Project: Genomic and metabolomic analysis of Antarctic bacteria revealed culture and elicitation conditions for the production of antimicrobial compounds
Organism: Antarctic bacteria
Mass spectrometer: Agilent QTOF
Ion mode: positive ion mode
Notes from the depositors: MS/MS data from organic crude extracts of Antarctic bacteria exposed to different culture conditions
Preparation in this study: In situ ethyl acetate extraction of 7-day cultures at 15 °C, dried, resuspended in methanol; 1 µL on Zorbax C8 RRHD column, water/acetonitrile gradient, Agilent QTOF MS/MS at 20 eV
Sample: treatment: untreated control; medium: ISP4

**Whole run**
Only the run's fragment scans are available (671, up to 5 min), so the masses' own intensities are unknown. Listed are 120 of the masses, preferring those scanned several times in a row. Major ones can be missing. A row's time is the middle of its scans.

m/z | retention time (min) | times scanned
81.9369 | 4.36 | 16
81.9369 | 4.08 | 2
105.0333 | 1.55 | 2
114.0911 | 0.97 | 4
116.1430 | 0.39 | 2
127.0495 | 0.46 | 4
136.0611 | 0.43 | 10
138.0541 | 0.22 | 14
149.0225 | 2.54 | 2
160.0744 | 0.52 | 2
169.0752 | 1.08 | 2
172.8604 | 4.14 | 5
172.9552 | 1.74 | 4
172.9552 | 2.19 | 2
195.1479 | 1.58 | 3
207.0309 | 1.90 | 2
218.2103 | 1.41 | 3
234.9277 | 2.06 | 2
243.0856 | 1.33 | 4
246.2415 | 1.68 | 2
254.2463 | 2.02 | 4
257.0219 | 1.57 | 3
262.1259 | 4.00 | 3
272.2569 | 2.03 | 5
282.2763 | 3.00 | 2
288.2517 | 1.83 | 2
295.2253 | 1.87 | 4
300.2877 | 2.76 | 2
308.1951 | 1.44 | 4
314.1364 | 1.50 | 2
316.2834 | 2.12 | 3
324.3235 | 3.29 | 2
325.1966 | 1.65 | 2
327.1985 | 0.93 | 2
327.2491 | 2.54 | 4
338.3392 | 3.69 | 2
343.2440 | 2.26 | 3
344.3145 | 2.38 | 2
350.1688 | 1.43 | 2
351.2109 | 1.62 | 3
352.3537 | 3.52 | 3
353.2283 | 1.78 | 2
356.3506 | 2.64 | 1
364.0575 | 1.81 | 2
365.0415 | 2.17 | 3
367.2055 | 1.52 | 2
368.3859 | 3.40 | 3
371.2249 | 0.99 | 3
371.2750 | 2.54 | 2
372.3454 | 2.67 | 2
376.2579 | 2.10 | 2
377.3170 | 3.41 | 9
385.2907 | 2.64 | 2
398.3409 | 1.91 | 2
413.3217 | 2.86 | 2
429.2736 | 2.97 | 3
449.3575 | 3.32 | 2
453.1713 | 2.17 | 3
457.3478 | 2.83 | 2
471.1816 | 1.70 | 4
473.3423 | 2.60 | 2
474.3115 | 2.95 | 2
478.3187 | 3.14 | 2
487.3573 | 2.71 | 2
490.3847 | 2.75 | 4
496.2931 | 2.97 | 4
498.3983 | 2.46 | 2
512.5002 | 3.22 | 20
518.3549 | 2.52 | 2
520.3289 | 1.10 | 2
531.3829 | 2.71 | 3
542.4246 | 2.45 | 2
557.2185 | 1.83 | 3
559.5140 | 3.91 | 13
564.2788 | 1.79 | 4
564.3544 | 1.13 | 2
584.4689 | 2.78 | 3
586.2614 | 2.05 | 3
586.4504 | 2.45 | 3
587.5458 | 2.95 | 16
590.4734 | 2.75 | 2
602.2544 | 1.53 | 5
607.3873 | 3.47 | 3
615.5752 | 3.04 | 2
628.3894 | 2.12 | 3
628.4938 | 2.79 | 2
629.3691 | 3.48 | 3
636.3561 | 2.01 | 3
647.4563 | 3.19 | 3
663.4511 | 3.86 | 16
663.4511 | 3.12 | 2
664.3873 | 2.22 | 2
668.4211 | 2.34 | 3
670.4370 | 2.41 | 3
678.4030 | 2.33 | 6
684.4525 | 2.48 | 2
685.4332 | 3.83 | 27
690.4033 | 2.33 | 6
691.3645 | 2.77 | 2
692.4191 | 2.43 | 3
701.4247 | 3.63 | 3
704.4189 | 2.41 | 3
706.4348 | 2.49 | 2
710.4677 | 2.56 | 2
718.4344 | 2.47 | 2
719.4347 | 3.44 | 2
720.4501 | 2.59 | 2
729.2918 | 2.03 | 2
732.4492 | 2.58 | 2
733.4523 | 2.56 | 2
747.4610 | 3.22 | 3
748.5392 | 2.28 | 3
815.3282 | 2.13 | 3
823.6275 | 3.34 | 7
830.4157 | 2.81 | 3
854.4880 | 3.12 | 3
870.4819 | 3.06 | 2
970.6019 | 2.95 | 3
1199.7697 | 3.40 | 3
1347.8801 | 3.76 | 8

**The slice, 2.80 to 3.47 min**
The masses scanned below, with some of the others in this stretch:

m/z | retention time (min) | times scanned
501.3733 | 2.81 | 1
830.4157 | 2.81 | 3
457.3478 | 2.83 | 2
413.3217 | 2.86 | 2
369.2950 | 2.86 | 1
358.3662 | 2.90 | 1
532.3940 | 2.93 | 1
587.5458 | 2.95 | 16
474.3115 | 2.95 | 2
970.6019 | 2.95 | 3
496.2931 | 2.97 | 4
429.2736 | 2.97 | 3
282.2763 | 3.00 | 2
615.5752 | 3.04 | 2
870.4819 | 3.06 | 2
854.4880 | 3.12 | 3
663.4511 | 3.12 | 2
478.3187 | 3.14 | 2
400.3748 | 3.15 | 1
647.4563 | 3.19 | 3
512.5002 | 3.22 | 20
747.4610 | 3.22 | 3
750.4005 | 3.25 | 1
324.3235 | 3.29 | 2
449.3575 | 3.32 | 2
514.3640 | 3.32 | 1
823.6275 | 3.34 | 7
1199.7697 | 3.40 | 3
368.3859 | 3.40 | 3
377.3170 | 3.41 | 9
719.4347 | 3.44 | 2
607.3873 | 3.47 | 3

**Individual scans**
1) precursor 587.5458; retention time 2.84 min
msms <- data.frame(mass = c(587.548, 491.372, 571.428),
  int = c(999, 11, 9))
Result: Tentative composition C36H72N2NaO2+. Another ion of the same compound would help confirm this.

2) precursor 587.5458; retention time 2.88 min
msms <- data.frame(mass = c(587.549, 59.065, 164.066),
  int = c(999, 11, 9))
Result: Tentative composition C36H72N2NaO2+. Another ion of the same compound would help confirm this.

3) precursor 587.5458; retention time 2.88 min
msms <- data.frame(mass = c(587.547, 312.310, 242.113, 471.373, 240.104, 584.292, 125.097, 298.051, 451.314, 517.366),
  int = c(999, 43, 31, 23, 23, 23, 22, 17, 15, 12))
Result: Composition C36H72N2NaO2+; not identified further. Another ion of the same compound would help confirm this.

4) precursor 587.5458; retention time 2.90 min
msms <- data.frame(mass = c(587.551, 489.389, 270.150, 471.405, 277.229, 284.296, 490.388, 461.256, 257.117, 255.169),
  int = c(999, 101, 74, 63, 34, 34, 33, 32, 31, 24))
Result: Composition C36H72N2NaO2+; not identified further. Another ion of the same compound would help confirm this.

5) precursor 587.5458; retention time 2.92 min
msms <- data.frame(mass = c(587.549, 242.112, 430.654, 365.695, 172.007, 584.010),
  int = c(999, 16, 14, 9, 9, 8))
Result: Tentative composition C36H72N2NaO2+. Another ion of the same compound would help confirm this.

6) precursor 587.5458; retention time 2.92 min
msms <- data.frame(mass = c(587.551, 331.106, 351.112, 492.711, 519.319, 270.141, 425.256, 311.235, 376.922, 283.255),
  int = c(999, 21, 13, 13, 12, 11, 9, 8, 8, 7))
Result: Tentative composition C36H72N2NaO2+. Another ion of the same compound would help confirm this.

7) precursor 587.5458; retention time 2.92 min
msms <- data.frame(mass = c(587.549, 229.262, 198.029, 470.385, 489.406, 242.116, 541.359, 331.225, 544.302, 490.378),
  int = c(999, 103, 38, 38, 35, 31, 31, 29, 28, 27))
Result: Tentative composition C36H72N2NaO2+. Another ion of the same compound would help confirm this.

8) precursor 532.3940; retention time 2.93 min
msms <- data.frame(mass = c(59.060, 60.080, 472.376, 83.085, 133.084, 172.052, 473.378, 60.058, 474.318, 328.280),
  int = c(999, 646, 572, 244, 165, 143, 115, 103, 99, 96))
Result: Mass differences fit C2H4O2 to 472.376. By mass alone: 83.085 C6H11+, 60.080 C3H10N+, 59.060 C2H7N2+.

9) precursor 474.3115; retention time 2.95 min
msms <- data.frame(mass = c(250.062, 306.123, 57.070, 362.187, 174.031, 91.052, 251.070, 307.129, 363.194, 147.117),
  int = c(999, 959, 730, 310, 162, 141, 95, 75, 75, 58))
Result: C28H45NO3P+; most likely C28H44NO3P as [M+H]+. No structure assigned. Estimated probability 0.76. Class: Benzene and substituted derivatives.
Possible structures for C28H44NO3P [M+H]+ (probability): 18% CC(C)(C)c1ccc(OP(N)(=O)Oc2ccc(C(C)(C)C)cc2C(C)(C)C)c(C(C)(C)C)c1 (in silico) | 82% something else
Peak assignments: 57.070 C4H9+ | 147.117 C11H15+ | 174.031 C6H9NO3P+ | 250.062 C12H13NO3P+ | 306.123 C16H21NO3P+ | 362.187 C20H29NO3P+

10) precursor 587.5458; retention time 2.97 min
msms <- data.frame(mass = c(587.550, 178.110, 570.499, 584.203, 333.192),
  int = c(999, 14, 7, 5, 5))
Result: Composition C36H72N2NaO2+; not identified further. Another ion of the same compound would help confirm this.

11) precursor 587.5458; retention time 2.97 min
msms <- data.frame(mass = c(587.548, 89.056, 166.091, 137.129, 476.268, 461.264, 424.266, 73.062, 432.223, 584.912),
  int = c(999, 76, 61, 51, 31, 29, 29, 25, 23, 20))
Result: Composition C36H72N2NaO2+; not identified further. Another ion of the same compound would help confirm this.

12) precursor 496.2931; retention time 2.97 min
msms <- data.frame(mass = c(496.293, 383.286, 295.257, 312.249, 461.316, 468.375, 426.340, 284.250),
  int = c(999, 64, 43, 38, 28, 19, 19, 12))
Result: Comes out with scan 9, and the two masses fit one molecule, C28H44NO3P, as [M+H]+ there and [M+Na]+ here. The ion is then C28H44NNaO3P+.

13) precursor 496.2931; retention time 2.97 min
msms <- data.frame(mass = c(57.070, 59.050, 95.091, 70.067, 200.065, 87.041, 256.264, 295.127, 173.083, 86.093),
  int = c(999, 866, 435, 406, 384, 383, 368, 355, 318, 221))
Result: Elutes with scan 9, and the two masses fit one molecule, C28H44NO3P, as [M+H]+ there and [M+Na]+ here. The ion is then C28H44NNaO3P+.

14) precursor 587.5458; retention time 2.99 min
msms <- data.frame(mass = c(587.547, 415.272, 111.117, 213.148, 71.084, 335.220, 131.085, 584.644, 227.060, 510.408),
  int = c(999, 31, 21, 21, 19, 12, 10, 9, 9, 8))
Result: Tentative composition C36H72N2NaO2+. Another ion of the same compound would help confirm this.

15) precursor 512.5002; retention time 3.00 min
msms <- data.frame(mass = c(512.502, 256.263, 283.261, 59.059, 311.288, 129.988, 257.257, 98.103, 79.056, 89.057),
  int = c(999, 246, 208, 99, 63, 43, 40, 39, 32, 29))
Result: Tentative composition C32H66NO3+. Estimated probability 0.55.
Peak assignments: 256.263 C16H34NO+ | 283.261 C18H35O2+ | 512.502 C32H66NO3+ precursor

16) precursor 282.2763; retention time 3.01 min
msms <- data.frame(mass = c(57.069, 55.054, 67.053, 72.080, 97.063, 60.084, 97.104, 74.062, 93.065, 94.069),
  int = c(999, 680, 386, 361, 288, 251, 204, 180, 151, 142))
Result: Tentative composition C18H36NO+. Estimated probability 0.86.
Peak assignments: 55.054 C4H7+ | 57.069 C4H9+ | 67.053 C5H7+ | 72.080 C4H10N+ | 97.063 C6H9O+

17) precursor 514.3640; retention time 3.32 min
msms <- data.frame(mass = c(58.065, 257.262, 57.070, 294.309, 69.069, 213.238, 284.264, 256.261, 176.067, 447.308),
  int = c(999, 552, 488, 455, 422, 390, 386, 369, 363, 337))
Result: By mass alone: 69.069 C5H9+, 58.065 C3H8N+, 57.070 C4H9+.

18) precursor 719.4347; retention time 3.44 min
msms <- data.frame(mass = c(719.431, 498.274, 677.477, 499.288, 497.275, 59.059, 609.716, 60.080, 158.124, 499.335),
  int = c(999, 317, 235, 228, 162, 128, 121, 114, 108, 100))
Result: By mass alone: 60.080 C3H10N+, 59.059 C2H7N2+.

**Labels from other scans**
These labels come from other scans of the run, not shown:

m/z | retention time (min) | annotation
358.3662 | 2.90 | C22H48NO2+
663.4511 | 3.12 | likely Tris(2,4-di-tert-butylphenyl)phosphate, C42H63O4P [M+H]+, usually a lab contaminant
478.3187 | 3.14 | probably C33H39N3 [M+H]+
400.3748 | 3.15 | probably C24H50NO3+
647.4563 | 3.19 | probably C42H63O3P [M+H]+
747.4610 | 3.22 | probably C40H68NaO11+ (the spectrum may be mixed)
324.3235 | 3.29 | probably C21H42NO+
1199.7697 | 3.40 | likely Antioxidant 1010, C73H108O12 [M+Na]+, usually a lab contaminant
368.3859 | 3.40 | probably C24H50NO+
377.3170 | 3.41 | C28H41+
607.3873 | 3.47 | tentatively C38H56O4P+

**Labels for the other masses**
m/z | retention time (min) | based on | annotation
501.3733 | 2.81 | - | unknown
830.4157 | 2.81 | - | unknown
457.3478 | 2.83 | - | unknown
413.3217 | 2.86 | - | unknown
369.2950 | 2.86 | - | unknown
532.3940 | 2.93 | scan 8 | unknown
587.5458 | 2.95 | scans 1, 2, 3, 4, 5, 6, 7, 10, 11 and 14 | tentatively C36H72N2NaO2+
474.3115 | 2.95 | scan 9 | probably C28H44NO3P [M+H]+
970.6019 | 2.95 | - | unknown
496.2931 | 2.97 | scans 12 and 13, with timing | probably [M+Na]+ of the molecule that gives 474.3115 (C28H44NO3P)
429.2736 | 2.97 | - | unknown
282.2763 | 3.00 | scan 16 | tentatively C18H36NO+
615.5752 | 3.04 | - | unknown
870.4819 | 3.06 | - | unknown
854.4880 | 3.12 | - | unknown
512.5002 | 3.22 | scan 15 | tentatively C32H66NO3+
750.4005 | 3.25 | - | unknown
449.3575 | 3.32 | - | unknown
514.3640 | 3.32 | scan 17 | unknown
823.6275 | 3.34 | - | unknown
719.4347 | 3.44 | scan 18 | unknown

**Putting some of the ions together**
- At 2.95 min, 2 masses probably come from one molecule, C28H44NO3P: 474.3115 [M+H]+ and 496.2931 [M+Na]+.